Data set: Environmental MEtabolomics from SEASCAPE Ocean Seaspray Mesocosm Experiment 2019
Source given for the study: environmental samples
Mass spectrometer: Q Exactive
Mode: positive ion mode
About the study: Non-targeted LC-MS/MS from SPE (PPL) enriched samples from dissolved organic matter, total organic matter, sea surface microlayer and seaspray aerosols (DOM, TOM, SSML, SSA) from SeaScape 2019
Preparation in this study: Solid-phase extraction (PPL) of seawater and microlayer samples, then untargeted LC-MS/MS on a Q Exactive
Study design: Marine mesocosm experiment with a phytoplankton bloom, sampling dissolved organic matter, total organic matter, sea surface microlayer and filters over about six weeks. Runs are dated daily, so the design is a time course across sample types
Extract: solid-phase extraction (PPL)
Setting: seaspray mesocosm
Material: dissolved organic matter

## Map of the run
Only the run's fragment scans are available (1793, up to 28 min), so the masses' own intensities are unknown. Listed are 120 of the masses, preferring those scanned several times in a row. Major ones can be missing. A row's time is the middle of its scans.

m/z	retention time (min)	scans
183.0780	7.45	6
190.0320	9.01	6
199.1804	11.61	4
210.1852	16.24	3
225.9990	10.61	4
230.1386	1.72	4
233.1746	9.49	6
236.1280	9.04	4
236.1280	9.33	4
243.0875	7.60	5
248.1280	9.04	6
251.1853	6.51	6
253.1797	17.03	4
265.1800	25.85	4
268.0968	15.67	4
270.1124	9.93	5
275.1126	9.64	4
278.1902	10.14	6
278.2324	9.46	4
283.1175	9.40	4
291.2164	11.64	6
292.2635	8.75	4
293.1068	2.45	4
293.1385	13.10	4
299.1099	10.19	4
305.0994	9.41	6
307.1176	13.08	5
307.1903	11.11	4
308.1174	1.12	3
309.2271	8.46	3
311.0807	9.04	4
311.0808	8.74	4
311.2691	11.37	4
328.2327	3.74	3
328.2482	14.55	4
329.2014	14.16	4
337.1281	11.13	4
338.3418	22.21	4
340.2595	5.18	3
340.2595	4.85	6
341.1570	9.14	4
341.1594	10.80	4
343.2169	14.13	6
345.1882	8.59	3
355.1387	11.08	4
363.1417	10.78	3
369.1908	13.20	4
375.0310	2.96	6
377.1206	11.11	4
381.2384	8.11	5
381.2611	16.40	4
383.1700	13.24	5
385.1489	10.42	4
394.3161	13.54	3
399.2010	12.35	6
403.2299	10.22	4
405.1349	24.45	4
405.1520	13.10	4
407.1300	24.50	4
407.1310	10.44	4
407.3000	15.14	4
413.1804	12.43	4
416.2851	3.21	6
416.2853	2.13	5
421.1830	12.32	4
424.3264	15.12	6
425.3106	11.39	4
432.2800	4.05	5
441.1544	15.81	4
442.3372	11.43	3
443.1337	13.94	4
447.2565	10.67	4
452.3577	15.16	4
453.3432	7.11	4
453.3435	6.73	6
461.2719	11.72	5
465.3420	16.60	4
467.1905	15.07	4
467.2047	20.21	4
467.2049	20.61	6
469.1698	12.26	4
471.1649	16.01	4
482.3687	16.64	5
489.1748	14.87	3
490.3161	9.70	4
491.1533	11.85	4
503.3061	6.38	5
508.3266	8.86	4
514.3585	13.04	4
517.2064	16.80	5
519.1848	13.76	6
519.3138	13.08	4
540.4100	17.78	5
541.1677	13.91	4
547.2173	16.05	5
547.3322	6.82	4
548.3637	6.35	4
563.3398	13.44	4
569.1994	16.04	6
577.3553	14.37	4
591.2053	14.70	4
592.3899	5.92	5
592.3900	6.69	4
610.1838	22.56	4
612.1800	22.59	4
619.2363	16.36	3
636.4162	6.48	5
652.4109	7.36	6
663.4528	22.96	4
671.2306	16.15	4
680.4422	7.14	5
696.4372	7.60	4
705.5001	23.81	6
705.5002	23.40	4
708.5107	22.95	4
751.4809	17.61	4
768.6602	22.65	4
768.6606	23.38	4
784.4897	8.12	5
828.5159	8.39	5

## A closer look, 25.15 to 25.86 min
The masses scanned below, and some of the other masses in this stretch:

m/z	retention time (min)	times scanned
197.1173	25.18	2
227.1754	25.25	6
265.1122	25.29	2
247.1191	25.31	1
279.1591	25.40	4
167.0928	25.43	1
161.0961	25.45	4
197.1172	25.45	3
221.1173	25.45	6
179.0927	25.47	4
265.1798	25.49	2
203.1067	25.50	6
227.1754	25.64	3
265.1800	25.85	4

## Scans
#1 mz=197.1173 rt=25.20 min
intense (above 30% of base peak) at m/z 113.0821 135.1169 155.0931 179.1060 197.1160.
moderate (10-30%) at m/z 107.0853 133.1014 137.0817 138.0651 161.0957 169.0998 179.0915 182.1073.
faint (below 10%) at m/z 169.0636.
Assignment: [M+H]+ of C11H16O3, probably Loliolide, CC1(C)CC(O)CC2(C)OC(=O)C=C12.
Candidates for C11H16O3 [M+H]+, with the chance of each:
Loliolide, CC1(C)CC(O)CC2(C)OC(=O)C=C12 0.77
none of these 0.23
Peak assignments:
197.1160 precursor
179.1060 C11H15O2+ (loss of H2O)
161.0957 C11H13O+ (loss of 2 H2O)
135.1169 C10H15+ (loss of CH2O3)
133.1014 C10H13+ (loss of CH2O2 + H2O)
107.0853 C8H11+ (loss of C3H6O3)

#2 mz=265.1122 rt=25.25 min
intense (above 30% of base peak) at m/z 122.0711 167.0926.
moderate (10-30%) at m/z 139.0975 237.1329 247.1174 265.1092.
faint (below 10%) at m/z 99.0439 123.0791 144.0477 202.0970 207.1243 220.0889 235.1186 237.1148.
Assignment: Tentatively Thiamine, Cc1ncc(C[n+]2csc(CCO)c2C)c(N)n1 or a related isomer (C12H17N4OS, [M]+). Class: Diazines.
Candidates for C12H17N4OS [M]+, with the chance of each:
Thiamine, Cc1ncc(C[n+]2csc(CCO)c2C)c(N)n1 0.32
Cc1nc(N)cc(C[n+]2csc(CCO)c2C)n1 0.07
none of these 0.61
Peak assignments:
265.1092 precursor
207.1243 C10H15N4O+ (loss of C2H2S)
202.0970 C11H12N3O+ (loss of CH5NS)
167.0926 C7H11N4O+ (loss of C5H6S)
144.0477 C6H10NOS+
139.0975 C6H11N4+
122.0711 C6H8N3+

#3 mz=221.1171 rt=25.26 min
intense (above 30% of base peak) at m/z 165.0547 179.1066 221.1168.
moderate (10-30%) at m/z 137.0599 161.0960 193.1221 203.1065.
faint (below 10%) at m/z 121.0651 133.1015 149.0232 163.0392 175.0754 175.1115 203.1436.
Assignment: Composition C13H17O3+; not identified further.
Peak assignments:
221.1168 precursor
203.1065 C13H15O2+ (loss of H2O)
193.1221 C12H17O2+ (loss of CO)
179.1066 C11H15O2+ (loss of C2H2O)
175.1115 C12H15O+ (loss of CH2O2)
165.0547 C9H9O3+ (loss of C4H8)
161.0960 C11H13O+ (loss of C2H4O2)
149.0232 C8H5O3+ (loss of C5H12)
137.0599 C8H9O2+ (loss of C5H8O)
133.1015 C10H13+ (loss of C3H4O3)
121.0651 C8H9O+

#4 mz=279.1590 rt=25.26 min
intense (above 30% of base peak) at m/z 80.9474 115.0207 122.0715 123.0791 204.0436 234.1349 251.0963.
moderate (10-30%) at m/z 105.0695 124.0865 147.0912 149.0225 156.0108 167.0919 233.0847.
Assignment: Composition C16H23O4+; not identified further. This scan alone may not settle the call.

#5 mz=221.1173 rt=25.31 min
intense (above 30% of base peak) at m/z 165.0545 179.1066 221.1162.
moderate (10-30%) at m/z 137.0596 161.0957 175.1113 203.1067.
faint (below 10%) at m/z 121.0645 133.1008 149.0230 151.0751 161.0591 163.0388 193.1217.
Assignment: Composition C13H17O3+; not identified further.
Peak assignments:
221.1162 precursor
203.1067 C13H15O2+ (loss of H2O)
193.1217 C12H17O2+ (loss of CO)
179.1066 C11H15O2+ (loss of C2H2O)
175.1113 C12H15O+ (loss of CH2O2)
165.0545 C9H9O3+ (loss of C4H8)
163.0388 C9H7O3+ (loss of C4H10)
161.0957 C11H13O+ (loss of C2H4O2)
161.0591 C10H9O2+ (loss of C3H8O)
151.0751 C9H11O2+ (loss of C4H6O)
149.0230 C8H5O3+ (loss of C5H12)
137.0596 C8H9O2+ (loss of C5H8O)
133.1008 C10H13+ (loss of C3H4O3)
121.0645 C8H9O+

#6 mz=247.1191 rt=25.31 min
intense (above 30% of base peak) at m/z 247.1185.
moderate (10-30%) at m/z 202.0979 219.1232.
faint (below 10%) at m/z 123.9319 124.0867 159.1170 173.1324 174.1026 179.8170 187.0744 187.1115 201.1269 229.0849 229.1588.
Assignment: Mass differences fit CO to 219.1232, CH3NO to 202.0979. By mass alone: 174.1026 C10H12N3+, 173.1324 C13H17+, 124.0867 C6H10N3+. Formula candidates: C12H15N4O2+, score 0.31. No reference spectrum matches.

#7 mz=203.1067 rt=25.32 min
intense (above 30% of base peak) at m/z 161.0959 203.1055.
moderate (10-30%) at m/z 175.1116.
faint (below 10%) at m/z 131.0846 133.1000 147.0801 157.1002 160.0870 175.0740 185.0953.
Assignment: Composition C13H15O2+; not identified further.
Peak assignments:
203.1055 precursor
175.1116 C12H15O+ (loss of CO)
161.0959 C11H13O+ (loss of C2H2O)

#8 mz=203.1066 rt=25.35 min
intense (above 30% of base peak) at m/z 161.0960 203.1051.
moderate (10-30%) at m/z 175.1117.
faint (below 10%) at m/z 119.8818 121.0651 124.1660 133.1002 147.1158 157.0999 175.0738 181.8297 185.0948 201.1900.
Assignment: Composition C13H15O2+; not identified further.
Peak assignments:
203.1051 precursor
175.1117 C12H15O+ (loss of CO)
161.0960 C11H13O+ (loss of C2H2O)

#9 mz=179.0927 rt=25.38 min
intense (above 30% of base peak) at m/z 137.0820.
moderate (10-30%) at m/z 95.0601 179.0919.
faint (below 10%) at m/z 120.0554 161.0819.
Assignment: Composition C8H11N4O+; not identified further.
Peak assignments:
179.0919 precursor
137.0820 C6H9N4+ (loss of C2H2O)
95.0601 C5H7N2+ (loss of C3H4N2O)

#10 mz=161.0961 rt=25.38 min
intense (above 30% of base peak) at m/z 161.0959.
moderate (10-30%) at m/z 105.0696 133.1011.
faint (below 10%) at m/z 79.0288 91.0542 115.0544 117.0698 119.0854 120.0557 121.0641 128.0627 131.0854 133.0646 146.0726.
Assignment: Composition C11H13O+; not identified further.
Peak assignments:
161.0959 precursor
146.0726 C10H10O+•
133.1011 C10H13+ (loss of CO)
133.0646 C9H9O+ (loss of C2H4)
131.0854 C10H11+ (loss of CH2O)
121.0641 C8H9O+ (loss of C3H4)
119.0854 C9H11+ (loss of C2H2O)
117.0698 C9H9+ (loss of C2H4O)
115.0544 C9H7+ (loss of C2H6O)
105.0696 C8H9+ (loss of C3H4O)
91.0542 C7H7+ (loss of C4H6O)

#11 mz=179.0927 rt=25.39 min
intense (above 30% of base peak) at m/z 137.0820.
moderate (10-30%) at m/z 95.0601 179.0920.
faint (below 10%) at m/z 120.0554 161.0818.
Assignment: Composition C8H11N4O+; not identified further.
Peak assignments:
179.0920 precursor
137.0820 C6H9N4+ (loss of C2H2O)
95.0601 C5H7N2+ (loss of C3H4N2O)

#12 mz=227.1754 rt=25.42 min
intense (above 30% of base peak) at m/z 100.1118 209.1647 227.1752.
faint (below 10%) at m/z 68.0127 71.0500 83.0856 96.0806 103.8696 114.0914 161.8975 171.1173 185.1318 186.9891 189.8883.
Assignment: Composition C12H23N2O2+; not identified further.
Peak assignments:
227.1752 precursor
209.1647 C12H21N2O+ (loss of H2O)
114.0914 C6H12NO+
100.1118 C6H14N+
83.0856 C6H11+

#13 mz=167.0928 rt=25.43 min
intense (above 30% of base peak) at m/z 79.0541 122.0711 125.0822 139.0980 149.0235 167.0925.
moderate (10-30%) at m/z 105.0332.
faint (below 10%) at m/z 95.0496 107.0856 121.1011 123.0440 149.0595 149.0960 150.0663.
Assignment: Mass differences fit CO to 139.0980, C2H2O to 125.0822, CH3NO to 122.0711. Formula candidates: C7H11N4O+, score 0.91. Assuming C7H11N4O+: fragments: 150.0663 C7H8N3O+, 139.0980 C6H11N4+, 125.0822 C5H9N4+, 122.0711 C6H8N3+. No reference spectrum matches.

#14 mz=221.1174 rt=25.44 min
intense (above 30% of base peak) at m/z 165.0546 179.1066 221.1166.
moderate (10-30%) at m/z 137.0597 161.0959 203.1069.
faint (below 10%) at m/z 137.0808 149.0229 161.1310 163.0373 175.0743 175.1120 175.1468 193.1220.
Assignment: Composition C13H17O3+; not identified further.
Peak assignments:
221.1166 precursor
203.1069 C13H15O2+ (loss of H2O)
193.1220 C12H17O2+ (loss of CO)
179.1066 C11H15O2+ (loss of C2H2O)
175.1120 C12H15O+ (loss of CH2O2)
165.0546 C9H9O3+ (loss of C4H8)
161.0959 C11H13O+ (loss of C2H4O2)
149.0229 C8H5O3+ (loss of C5H12)
137.0597 C8H9O2+ (loss of C5H8O)

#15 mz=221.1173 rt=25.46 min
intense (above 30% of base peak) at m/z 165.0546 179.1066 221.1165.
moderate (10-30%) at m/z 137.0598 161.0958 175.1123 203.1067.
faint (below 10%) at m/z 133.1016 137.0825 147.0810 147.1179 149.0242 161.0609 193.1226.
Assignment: Composition C13H17O3+; not identified further.
Peak assignments:
221.1165 precursor
203.1067 C13H15O2+ (loss of H2O)
193.1226 C12H17O2+ (loss of CO)
179.1066 C11H15O2+ (loss of C2H2O)
175.1123 C12H15O+ (loss of CH2O2)
165.0546 C9H9O3+ (loss of C4H8)
161.0958 C11H13O+ (loss of C2H4O2)
147.0810 C10H11O+ (loss of C3H6O2)
137.0598 C8H9O2+ (loss of C5H8O)

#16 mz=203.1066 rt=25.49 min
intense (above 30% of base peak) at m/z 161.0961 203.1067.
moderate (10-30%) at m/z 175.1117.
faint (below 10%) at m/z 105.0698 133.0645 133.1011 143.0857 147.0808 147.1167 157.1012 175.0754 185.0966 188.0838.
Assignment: Composition C13H15O2+; not identified further.
Peak assignments:
203.1067 precursor
185.0966 C13H13O+ (loss of H2O)
175.1117 C12H15O+ (loss of CO)
175.0754 C11H11O2+ (loss of C2H4)
161.0961 C11H13O+ (loss of C2H2O)

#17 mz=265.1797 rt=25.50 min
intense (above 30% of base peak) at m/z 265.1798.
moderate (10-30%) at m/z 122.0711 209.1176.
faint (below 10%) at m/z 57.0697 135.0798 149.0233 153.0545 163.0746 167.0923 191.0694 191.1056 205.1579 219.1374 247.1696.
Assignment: Composition C16H25O3+; not identified further.
Peak assignments:
265.1798 precursor
247.1696 C16H23O2+ (loss of H2O)
219.1374 C14H19O2+ (loss of C2H6O)
209.1176 C12H17O3+ (loss of C4H8)
205.1579 C14H21O+ (loss of C2H4O2)
191.1056 C12H15O2+ (loss of C4H10O)
163.0746 C10H11O2+
153.0545 C8H9O3+
135.0798 C9H11O+
57.0697 C4H9+

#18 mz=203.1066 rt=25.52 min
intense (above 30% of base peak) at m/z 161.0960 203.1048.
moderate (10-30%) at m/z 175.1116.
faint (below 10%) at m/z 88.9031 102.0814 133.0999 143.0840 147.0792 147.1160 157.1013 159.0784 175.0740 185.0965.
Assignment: Mass differences fit CO to 175.1116, C2H2O to 161.0960. Formula candidates: C13H15O2+, score 0.94. Assuming C13H15O2+: fragments: 185.0965 C13H13O+, 175.1116 C12H15O+, 161.0960 C11H13O+, 157.1013 C12H13+. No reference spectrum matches.

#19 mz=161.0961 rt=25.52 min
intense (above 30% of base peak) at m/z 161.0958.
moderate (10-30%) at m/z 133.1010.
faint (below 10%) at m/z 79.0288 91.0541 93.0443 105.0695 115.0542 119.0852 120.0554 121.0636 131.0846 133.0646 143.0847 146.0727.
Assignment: Composition C11H13O+; not identified further.
Peak assignments:
161.0958 precursor
146.0727 C10H10O+•
143.0847 C11H11+ (loss of H2O)
133.1010 C10H13+ (loss of CO)
133.0646 C9H9O+ (loss of C2H4)
131.0846 C10H11+ (loss of CH2O)
119.0852 C9H11+ (loss of C2H2O)
115.0542 C9H7+ (loss of C2H6O)
105.0695 C8H9+ (loss of C3H4O)
91.0541 C7H7+ (loss of C4H6O)

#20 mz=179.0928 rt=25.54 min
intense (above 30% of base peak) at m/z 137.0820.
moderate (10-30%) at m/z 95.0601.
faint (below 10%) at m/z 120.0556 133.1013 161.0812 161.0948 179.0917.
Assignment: C8H11N4O+; most likely C8H10N4O as [M+H]+. No structure assigned.
Peak assignments:
179.0917 precursor
137.0820 C6H9N4+ (loss of C2H2O)
95.0601 C5H7N2+ (loss of C3H4N2O)

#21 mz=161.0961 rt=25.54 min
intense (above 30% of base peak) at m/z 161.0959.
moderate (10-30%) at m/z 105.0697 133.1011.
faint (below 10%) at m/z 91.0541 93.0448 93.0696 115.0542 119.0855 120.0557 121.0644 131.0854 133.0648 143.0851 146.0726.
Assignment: Composition C11H13O+; not identified further. Possibly formed in the source.
Peak assignments:
161.0959 precursor
146.0726 C10H10O+•
143.0851 C11H11+ (loss of H2O)
133.1011 C10H13+ (loss of CO)
133.0648 C9H9O+ (loss of C2H4)
131.0854 C10H11+ (loss of CH2O)
121.0644 C8H9O+ (loss of C3H4)
119.0855 C9H11+ (loss of C2H2O)
115.0542 C9H7+ (loss of C2H6O)
105.0697 C8H9+ (loss of C3H4O)
93.0696 C7H9+ (loss of C4H4O)
91.0541 C7H7+ (loss of C4H6O)

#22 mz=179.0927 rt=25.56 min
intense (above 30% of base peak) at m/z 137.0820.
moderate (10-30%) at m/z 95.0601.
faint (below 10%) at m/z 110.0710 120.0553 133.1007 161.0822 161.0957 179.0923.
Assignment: Composition C8H11N4O+; not identified further.
Peak assignments:
179.0923 precursor
137.0820 C6H9N4+ (loss of C2H2O)
95.0601 C5H7N2+ (loss of C3H4N2O)

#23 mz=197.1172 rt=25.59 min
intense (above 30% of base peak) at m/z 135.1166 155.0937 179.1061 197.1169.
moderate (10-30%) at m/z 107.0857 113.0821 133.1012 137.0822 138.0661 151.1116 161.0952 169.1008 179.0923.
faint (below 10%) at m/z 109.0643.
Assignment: Tentatively Loliolide, CC1(C)CC(O)CC2(C)OC(=O)C=C12 (C11H16O3, [M+H]+).
Candidates for C11H16O3 [M+H]+, with the chance of each:
Loliolide, CC1(C)CC(O)CC2(C)OC(=O)C=C12 0.58
none of these 0.42
Peak assignments:
197.1169 precursor
179.1061 C11H15O2+ (loss of H2O)
161.0952 C11H13O+ (loss of 2 H2O)
151.1116 C10H15O+ (loss of CH2O2)
135.1166 C10H15+ (loss of CH2O3)
133.1012 C10H13+ (loss of CH2O2 + H2O)
109.0643 C7H9O+ (loss of C4H8O2)
107.0857 C8H11+ (loss of C3H6O3)

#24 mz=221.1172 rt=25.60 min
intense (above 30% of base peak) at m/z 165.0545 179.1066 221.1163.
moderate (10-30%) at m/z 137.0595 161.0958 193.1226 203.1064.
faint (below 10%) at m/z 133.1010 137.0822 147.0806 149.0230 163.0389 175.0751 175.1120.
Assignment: Composition C13H17O3+; not identified further.
Peak assignments:
221.1163 precursor
203.1064 C13H15O2+ (loss of H2O)
193.1226 C12H17O2+ (loss of CO)
179.1066 C11H15O2+ (loss of C2H2O)
175.1120 C12H15O+ (loss of CH2O2)
175.0751 C11H11O2+ (loss of C2H6O)
165.0545 C9H9O3+ (loss of C4H8)
163.0389 C9H7O3+ (loss of C4H10)
161.0958 C11H13O+ (loss of C2H4O2)
149.0230 C8H5O3+ (loss of C5H12)
147.0806 C10H11O+ (loss of C3H6O2)
137.0595 C8H9O2+ (loss of C5H8O)
133.1010 C10H13+ (loss of C3H4O3)

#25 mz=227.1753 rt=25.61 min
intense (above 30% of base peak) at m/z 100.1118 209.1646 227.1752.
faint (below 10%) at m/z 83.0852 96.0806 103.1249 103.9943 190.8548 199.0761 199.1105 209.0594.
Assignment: Composition C12H23N2O2+; not identified further.
Peak assignments:
227.1752 precursor
209.1646 C12H21N2O+ (loss of H2O)
100.1118 C6H14N+
83.0852 C6H11+

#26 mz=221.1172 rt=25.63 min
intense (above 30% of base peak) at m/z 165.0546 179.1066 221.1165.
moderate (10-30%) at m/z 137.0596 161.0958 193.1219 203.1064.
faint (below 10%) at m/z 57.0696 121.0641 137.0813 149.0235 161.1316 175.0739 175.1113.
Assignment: Composition C13H17O3+; not identified further.
Peak assignments:
221.1165 precursor
203.1064 C13H15O2+ (loss of H2O)
193.1219 C12H17O2+ (loss of CO)
179.1066 C11H15O2+ (loss of C2H2O)
175.1113 C12H15O+ (loss of CH2O2)
165.0546 C9H9O3+ (loss of C4H8)
161.0958 C11H13O+ (loss of C2H4O2)
149.0235 C8H5O3+ (loss of C5H12)
137.0596 C8H9O2+ (loss of C5H8O)
121.0641 C8H9O+
57.0696 C4H9+

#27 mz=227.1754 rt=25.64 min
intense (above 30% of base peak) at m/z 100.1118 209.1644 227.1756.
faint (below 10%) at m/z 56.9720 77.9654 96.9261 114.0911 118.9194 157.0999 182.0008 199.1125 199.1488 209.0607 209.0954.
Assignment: C12H23N2O2+; most likely C12H22N2O2 as [M+H]+. No structure assigned. This scan alone may not settle the call.
Peak assignments:
227.1756 precursor
209.1644 C12H21N2O+ (loss of H2O)
114.0911 C6H12NO+
100.1118 C6H14N+

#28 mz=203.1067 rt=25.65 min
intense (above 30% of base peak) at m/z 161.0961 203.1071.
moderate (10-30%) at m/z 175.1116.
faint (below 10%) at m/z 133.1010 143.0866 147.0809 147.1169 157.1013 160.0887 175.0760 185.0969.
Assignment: Composition C13H15O2+; not identified further.
Peak assignments:
203.1071 precursor
175.1116 C12H15O+ (loss of CO)
161.0961 C11H13O+ (loss of C2H2O)

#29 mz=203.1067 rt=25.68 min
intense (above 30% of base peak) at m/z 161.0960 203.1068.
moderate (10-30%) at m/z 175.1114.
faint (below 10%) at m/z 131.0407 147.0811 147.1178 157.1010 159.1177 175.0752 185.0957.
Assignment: Composition C13H15O2+; not identified further.
Peak assignments:
203.1068 precursor
185.0957 C13H13O+ (loss of H2O)
175.1114 C12H15O+ (loss of CO)
175.0752 C11H11O2+ (loss of C2H4)
161.0960 C11H13O+ (loss of C2H2O)
157.1010 C12H13+ (loss of CH2O2)

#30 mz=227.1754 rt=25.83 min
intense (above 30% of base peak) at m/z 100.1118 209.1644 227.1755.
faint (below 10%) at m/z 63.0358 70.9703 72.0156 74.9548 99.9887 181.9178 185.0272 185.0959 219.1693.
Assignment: C12H23N2O2+; most likely C12H22N2O2 as [M+H]+. No structure assigned.
Peak assignments:
227.1755 precursor
209.1644 C12H21N2O+ (loss of H2O)
100.1118 C6H14N+

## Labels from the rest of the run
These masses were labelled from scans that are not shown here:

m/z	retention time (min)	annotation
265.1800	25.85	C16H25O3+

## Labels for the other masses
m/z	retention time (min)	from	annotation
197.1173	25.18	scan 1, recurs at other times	likely Loliolide, C11H16O3 [M+H]+ (perhaps background, or a peak's tail)
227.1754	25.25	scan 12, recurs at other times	C12H23N2O2+ (perhaps background, or a peak's tail)
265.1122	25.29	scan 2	tentatively Thiamine or an isomer, C12H17N4OS [M]+
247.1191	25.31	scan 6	unassigned
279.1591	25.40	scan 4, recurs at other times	probably C16H23O4+ (perhaps background, or a peak's tail)
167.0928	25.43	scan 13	unassigned
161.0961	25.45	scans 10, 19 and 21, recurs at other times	C11H13O+ (perhaps background, or a peak's tail)
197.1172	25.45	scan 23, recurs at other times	tentatively Loliolide, C11H16O3 [M+H]+ (perhaps background, or a peak's tail)
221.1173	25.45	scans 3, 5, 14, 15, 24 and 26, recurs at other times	C13H17O3+ (perhaps background, or a peak's tail)
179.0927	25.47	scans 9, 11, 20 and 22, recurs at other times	probably C8H10N4O [M+H]+ (perhaps background, or a peak's tail)
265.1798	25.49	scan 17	C16H25O3+
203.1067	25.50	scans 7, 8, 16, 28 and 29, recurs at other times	C13H15O2+ (perhaps background, or a peak's tail)
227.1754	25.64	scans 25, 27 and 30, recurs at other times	probably C12H22N2O2 [M+H]+ (perhaps background, or a peak's tail)